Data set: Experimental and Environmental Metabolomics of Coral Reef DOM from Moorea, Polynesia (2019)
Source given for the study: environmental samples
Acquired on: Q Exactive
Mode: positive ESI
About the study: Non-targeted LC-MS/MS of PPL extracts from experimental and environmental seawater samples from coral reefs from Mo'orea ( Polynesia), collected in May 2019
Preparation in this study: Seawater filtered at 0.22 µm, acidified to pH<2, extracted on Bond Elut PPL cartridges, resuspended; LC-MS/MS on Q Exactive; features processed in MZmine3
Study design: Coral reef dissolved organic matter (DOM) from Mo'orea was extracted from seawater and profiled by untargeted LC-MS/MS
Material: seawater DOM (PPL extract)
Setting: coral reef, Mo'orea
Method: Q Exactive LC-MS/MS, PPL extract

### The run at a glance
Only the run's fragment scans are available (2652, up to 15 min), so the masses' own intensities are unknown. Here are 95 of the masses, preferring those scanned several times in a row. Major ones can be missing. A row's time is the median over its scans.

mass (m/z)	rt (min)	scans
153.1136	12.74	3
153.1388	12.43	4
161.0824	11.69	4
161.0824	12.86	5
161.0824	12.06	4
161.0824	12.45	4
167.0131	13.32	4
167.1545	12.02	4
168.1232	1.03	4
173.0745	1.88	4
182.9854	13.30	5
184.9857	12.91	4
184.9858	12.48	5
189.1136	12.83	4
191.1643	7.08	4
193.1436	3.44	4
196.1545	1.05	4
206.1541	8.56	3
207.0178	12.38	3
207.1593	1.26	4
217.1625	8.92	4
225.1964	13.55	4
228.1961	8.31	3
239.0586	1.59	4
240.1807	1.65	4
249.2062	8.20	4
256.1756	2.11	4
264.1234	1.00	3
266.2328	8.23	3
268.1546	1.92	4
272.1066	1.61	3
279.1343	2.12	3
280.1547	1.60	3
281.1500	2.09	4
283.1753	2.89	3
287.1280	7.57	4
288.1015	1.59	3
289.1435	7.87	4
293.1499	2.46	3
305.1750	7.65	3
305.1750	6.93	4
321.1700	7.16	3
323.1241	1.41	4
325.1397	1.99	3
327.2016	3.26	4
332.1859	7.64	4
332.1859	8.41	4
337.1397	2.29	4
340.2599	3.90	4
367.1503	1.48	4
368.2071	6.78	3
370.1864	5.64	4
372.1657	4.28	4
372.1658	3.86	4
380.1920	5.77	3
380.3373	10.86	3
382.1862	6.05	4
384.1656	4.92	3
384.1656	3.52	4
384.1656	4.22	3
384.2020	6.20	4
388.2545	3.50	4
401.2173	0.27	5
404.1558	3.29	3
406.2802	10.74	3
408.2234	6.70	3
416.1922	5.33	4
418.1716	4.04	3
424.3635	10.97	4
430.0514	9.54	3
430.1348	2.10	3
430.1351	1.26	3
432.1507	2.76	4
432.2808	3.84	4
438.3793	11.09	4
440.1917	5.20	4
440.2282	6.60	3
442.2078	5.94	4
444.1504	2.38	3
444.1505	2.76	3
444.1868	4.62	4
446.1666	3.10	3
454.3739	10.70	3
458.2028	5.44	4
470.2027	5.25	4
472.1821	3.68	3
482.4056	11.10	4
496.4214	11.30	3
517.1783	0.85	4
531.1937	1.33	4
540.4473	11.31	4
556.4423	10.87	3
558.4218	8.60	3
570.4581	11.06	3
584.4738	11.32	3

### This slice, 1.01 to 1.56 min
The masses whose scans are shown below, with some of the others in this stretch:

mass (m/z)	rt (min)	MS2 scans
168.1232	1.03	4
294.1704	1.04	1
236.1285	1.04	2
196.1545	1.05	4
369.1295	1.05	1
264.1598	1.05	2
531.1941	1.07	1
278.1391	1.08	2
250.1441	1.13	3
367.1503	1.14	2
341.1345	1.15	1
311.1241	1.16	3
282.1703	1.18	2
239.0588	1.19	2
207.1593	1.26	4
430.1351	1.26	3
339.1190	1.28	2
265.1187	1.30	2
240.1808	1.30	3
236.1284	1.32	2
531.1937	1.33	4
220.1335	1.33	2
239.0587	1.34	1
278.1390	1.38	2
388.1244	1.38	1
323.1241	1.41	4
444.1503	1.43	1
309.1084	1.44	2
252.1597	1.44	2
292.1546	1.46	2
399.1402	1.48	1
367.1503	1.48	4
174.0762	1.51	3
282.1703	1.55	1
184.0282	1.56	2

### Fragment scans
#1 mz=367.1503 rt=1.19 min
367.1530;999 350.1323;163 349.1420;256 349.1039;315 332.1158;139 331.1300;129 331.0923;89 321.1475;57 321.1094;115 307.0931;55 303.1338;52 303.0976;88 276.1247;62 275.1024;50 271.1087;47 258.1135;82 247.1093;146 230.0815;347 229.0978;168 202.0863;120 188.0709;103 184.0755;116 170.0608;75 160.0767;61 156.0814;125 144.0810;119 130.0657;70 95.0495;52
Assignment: Mass differences fit 2 H2O to 331.1300, C2H6O to 321.1094, CH2O2 + H2O to 303.1338. Small ions: 156.0814 C11H10N+, 144.0810 C10H10N+, 130.0657 C9H8N+, 95.0495 C6H7O+. Often a marker: 130.0657 (indole methylene); isomers are possible.

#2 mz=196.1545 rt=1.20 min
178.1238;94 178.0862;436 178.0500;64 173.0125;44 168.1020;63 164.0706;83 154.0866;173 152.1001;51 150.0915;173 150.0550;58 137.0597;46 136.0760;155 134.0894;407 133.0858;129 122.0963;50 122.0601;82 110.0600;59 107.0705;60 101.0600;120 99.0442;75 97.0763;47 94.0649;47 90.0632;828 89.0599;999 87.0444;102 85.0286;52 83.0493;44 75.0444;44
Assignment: Ion formula probably C8H22NO4+.

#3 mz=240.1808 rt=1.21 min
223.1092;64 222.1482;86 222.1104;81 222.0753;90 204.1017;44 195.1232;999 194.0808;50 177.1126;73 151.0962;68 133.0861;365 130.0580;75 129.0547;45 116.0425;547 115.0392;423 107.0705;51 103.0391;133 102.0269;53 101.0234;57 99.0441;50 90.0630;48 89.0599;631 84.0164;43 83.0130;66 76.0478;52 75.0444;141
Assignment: Ion C10H26NO5+, likely [M+NH4]+ of C10H22O5; structure open.
Peak assignments: 195.1232 C8H19O5+ (C2H7N lost); 177.1126 C8H17O4+; 151.0962 C6H15O4+ (C4H11NO lost); 129.0547 C6H9O3+; 115.0392 C5H7O3+; 107.0705 C4H11O3+; 103.0391 C4H7O3+; 101.0234 C4H5O3+; 99.0441 C5H7O2+; 89.0599 C4H9O2+; 83.0130 C4H3O2+; 75.0444 C3H7O2+

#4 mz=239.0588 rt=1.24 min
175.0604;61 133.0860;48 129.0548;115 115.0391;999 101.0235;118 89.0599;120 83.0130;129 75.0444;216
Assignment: Ion formula probably C8H15O6S+.
Peak assignments: 175.0604 C7H11O5+ (CH4OS lost); 133.0860 C6H13O3+; 129.0548 C6H9O3+; 115.0391 C5H7O3+; 101.0235 C4H5O3+; 89.0599 C4H9O2+; 83.0130 C4H3O2+; 75.0444 C3H7O2+

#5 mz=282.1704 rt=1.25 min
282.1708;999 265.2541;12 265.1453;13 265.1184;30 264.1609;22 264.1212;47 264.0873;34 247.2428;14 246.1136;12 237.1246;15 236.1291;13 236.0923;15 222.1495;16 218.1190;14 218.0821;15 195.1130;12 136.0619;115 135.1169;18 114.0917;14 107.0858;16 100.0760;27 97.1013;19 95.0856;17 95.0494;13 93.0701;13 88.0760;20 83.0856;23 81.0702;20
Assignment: Ion formula probably C15H24NO4+.

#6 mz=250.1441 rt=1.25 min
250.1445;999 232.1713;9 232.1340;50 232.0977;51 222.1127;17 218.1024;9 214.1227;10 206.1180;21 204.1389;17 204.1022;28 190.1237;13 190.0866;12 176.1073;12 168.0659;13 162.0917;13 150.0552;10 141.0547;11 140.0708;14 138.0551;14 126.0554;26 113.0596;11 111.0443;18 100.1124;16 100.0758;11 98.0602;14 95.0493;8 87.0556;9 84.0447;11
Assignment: Ion formula C14H20NO3+; adduct and structure open.
Peak assignments: 250.1445 precursor; 232.1340 C14H18NO2+ (H2O lost); 222.1127 C12H16NO3+ (C2H4 lost); 214.1227 C14H16NO+ (2 H2O lost); 206.1180 C12H16NO2+ (C2H4O lost); 204.1389 C13H18NO+ (CH2O2 lost); 204.1022 C12H14NO2+ (C2H6O lost); 190.1237 C12H16NO+ (C2H4O2 lost); 190.0866 C11H12NO2+ (C3H8O lost); 176.1073 C11H14NO+ (C3H6O2 lost); 168.0659 C8H10NO3+ (C6H10 lost); 162.0917 C10H12NO+ (C4H8O2 lost); 150.0552 C8H8NO2+; 141.0547 C7H9O3+; 140.0708 C7H10NO2+; 138.0551 C7H8NO2+; 126.0554 C6H8NO2+; 113.0596 C6H9O2+; 111.0443 C6H7O2+; 100.1124 C6H14N+; 100.0758 C5H10NO+; 98.0602 C5H8NO+; 95.0493 C6H7O+; 84.0447 C4H6NO+

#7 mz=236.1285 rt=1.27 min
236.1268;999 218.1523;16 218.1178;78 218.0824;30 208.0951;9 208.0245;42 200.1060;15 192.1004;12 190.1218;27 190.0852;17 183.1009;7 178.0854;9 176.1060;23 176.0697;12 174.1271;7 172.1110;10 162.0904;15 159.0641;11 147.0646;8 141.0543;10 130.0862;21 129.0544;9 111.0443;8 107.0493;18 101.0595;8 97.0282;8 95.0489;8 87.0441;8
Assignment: Mass differences fit H2O to 218.1178. Small ions: 130.0862 C6H12NO2+, 129.0544 C6H9O3+, 111.0443 C6H7O2+, 107.0493 C7H7O+, 101.0595 C5H9O2+, 97.0282 C5H5O2+, 95.0489 C6H7O+, 87.0441 C4H7O2+.

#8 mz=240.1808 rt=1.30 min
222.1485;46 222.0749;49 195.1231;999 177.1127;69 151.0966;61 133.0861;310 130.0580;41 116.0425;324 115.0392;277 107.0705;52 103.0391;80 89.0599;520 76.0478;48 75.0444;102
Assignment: Ion C10H26NO5+, likely [M+NH4]+ of C10H22O5; structure open.
Peak assignments: 195.1231 C8H19O5+ (C2H7N lost); 177.1127 C8H17O4+; 151.0966 C6H15O4+ (C4H11NO lost); 115.0392 C5H7O3+; 107.0705 C4H11O3+; 103.0391 C4H7O3+; 89.0599 C4H9O2+; 75.0444 C3H7O2+

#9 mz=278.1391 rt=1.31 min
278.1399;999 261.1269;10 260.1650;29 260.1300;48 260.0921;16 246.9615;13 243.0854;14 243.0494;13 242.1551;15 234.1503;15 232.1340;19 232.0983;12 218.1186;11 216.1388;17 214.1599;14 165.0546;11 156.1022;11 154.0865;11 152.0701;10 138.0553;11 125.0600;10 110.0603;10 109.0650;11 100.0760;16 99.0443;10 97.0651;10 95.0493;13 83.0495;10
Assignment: Ion formula probably C15H20NO4+.
Peak assignments: 278.1399 precursor; 232.1340 C14H18NO2+ (CH2O2 lost); 218.1186 C13H16NO2+ (C2H4O2 lost); 216.1388 C14H18NO+ (CH2O3 lost); 165.0546 C9H9O3+; 156.1022 C8H14NO2+; 154.0865 C8H12NO2+; 152.0701 C8H10NO2+; 138.0553 C7H8NO2+; 125.0600 C7H9O2+; 110.0603 C6H8NO+; 109.0650 C7H9O+; 100.0760 C5H10NO+; 99.0443 C5H7O2+; 97.0651 C6H9O+; 95.0493 C6H7O+; 83.0495 C5H7O+

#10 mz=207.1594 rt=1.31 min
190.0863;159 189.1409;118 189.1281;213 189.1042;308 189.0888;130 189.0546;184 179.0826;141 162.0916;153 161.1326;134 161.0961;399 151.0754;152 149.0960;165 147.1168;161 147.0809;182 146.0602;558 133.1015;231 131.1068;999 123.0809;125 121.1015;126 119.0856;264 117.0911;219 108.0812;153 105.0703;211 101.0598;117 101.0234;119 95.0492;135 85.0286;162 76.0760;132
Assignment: Small ions: 131.1068 C7H15O2+, 117.0911 C6H13O2+, 108.0812 C7H10N+.

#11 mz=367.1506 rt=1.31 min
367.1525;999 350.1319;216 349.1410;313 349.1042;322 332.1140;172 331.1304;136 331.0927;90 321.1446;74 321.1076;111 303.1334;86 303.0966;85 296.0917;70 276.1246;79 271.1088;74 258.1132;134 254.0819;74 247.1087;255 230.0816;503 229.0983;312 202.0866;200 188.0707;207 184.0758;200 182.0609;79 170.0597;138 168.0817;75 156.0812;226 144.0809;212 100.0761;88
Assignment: Mass differences fit H2O to 349.1410, H2O + NH3 to 332.1140, 2 H2O to 331.1304, C2H6O to 321.1076. Small ions: 156.0812 C11H10N+, 144.0809 C10H10N+, 100.0761 C5H10NO+.

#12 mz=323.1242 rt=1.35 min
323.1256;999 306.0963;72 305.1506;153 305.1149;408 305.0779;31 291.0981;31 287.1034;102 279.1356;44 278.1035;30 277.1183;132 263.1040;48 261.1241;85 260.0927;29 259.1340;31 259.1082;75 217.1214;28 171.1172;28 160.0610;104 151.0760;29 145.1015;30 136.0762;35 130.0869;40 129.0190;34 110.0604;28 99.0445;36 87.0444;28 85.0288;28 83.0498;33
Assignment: Ion formula C15H19N2O6+; adduct and structure open.

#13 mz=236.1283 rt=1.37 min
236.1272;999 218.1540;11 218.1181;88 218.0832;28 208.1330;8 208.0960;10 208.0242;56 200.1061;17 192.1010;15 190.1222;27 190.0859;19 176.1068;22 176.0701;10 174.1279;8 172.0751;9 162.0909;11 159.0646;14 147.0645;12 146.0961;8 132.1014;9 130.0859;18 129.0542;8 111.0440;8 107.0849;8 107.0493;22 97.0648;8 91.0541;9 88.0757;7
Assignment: Ion C13H18NO3+, likely [M+H]+ of C13H17NO3; structure open.
Peak assignments: 236.1272 precursor; 218.1181 C13H16NO2+ (H2O lost); 208.1330 C12H18NO2+ (CO lost); 190.1222 C12H16NO+ (CH2O2 lost); 190.0859 C11H12NO2+ (C2H6O lost); 176.1068 C11H14NO+ (C2H4O2 lost); 176.0701 C10H10NO2+ (C3H8O lost); 174.1279 C12H16N+ (CH2O3 lost); 172.0751 C11H10NO+; 162.0909 C10H12NO+ (C3H6O2 lost); 146.0961 C10H12N+ (C3H6O3 lost); 132.1014 C6H14NO2+; 130.0859 C6H12NO2+; 129.0542 C6H9O3+; 111.0440 C6H7O2+; 107.0849 C8H11+; 107.0493 C7H7O+; 97.0648 C6H9O+; 91.0541 C7H7+; 88.0757 C4H10NO+

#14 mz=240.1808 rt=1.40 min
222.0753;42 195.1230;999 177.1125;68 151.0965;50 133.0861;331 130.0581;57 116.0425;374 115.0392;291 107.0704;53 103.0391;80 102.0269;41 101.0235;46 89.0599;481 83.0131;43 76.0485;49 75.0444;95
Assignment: Ion C10H26NO5+, likely [M+NH4]+ of C10H22O5; structure open.
Peak assignments: 195.1230 C8H19O5+ (C2H7N lost); 177.1125 C8H17O4+; 151.0965 C6H15O4+ (C4H11NO lost); 115.0392 C5H7O3+; 107.0704 C4H11O3+; 103.0391 C4H7O3+; 101.0235 C4H5O3+; 89.0599 C4H9O2+; 83.0131 C4H3O2+; 75.0444 C3H7O2+

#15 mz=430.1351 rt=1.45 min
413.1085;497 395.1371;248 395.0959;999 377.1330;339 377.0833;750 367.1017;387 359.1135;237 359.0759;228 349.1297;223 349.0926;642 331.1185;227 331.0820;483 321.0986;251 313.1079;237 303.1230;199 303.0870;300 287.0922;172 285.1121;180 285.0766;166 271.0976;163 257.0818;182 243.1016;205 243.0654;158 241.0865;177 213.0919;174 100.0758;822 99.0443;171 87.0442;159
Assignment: Ion formula C18H24NO11+; adduct and structure open.
Peak assignments: 413.1085 C18H21O11+ (NH3 lost); 377.1330 C15H23NO10+•; 359.0759 C18H15O8+; 349.0926 C17H17O8+; 331.0820 C17H15O7+; 303.1230 C17H19O5+; 303.0870 C16H15O6+; 287.0922 C16H15O5+; 285.1121 C17H17O4+; 285.0766 C16H13O5+; 271.0976 C16H15O4+; 257.0818 C15H13O4+; 243.1016 C15H15O3+; 241.0865 C15H13O3+; 213.0919 C14H13O2+; 99.0443 C5H7O2+; 87.0442 C4H7O2+

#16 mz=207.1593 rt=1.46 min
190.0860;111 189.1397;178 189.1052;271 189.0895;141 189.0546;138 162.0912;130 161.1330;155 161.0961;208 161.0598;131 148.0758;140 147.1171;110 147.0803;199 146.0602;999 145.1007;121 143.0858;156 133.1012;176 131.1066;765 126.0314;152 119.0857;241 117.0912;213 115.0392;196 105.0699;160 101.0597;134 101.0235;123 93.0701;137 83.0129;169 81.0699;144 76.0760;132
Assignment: Small ions: 131.1066 C7H15O2+, 117.0912 C6H13O2+.

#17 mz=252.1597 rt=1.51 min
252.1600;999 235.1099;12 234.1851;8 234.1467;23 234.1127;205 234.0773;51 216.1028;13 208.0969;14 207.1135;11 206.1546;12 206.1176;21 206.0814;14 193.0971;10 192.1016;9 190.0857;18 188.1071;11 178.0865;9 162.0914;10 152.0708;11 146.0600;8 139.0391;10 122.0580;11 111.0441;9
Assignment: Ion formula probably C14H22NO3+.

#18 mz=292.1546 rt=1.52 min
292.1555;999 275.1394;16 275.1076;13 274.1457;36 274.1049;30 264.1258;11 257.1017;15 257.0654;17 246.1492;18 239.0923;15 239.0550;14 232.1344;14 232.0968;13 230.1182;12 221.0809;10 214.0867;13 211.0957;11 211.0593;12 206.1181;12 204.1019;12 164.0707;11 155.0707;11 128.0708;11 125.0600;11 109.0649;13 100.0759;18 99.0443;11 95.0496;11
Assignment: Ion C16H22NO4+, likely [M+H]+ of C16H21NO4; structure open.
Peak assignments: 292.1555 precursor; 246.1492 C15H20NO2+ (CH2O2 lost); 232.1344 C14H18NO2+ (C2H4O2 lost); 232.0968 C13H14NO3+ (C3H8O lost); 230.1182 C14H16NO2+ (C2H6O2 lost); 221.0809 C12H13O4+ (C4H9N lost); 214.0867 C13H12NO2+; 206.1181 C12H16NO2+ (C4H6O2 lost); 204.1019 C12H14NO2+ (C4H8O2 lost); 164.0707 C9H10NO2+; 155.0707 C8H11O3+; 128.0708 C6H10NO2+; 125.0600 C7H9O2+; 109.0649 C7H9O+; 100.0759 C5H10NO+; 99.0443 C5H7O2+; 95.0496 C6H7O+
Ranked candidates for C16H21NO4 [M+H]+: 4-cyano-4-(3,4-dimethoxyphenyl)-5-methylhexanoic acid, COc1ccc(C(C#N)(CCC(=O)O)C(C)C)cc1OC: 0.20; none of these: 0.80

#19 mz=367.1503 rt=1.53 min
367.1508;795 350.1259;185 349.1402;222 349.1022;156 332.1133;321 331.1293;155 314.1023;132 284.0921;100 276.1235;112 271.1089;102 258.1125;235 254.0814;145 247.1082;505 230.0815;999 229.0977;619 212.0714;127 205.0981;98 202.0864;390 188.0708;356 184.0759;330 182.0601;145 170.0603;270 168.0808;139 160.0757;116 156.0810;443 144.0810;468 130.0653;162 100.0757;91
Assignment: Tentative formulas, best first: C17H23N2O7+ 0.93. Top candidate: [M+H]+ of C17H22N2O7. If C17H23N2O7+: peaks explained: 349.1402 C17H21N2O6+, 332.1133 C17H18NO6+, 331.1293 C17H19N2O5+, 314.1023 C17H16NO5+, 284.0921 C16H14NO4+, 276.1235 C15H18NO4+, 271.1089 C15H15N2O3+, 258.1125 C15H16NO3+, 254.0814 C15H12NO3+, 247.1082 C13H15N2O3+, 230.0815 C13H12NO3+, 229.0977 C13H13N2O2+, 205.0981 C11H13N2O2+, 202.0864 C12H12NO2+, 188.0708 C11H10NO2+, 184.0759 C12H10NO+, 182.0601 C12H8NO+, 170.0603 C11H8NO+, 168.0808 C12H10N+, 160.0757 C10H10NO+, 156.0810 C11H10N+, 144.0810 C10H10N+, 130.0653 C9H8N+, 100.0757 C5H10NO+. Mass differences fit H2O to 349.1402, H2O + NH3 to 332.1133, 2 H2O to 331.1293.

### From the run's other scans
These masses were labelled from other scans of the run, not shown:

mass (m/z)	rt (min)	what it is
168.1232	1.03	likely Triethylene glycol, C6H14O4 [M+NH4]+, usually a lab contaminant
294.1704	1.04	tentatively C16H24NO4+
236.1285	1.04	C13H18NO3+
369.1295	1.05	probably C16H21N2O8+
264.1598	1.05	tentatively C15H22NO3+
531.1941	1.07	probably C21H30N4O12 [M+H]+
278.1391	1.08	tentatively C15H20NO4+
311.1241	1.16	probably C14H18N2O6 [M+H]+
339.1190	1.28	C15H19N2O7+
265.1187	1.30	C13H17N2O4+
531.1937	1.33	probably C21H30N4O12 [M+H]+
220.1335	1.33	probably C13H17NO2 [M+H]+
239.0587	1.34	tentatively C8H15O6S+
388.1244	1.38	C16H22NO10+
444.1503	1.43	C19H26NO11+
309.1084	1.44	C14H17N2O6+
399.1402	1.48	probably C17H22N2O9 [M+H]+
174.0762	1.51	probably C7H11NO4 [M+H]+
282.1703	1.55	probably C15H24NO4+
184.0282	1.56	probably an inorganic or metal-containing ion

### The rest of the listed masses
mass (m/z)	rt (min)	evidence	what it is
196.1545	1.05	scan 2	tentatively C8H22NO4+
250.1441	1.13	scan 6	C14H20NO3+
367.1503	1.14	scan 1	not assigned
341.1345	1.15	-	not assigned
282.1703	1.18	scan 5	tentatively C15H24NO4+
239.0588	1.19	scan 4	tentatively C8H15O6S+
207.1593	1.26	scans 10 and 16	not assigned
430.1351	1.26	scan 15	C18H24NO11+
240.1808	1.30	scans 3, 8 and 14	probably C10H22O5 [M+NH4]+
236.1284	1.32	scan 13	probably C13H17NO3 [M+H]+
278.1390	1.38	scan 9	tentatively C15H20NO4+
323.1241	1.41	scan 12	probably C15H19N2O6+
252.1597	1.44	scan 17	tentatively C14H22NO3+
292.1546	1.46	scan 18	probably C16H21NO4 [M+H]+
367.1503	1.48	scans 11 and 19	not assigned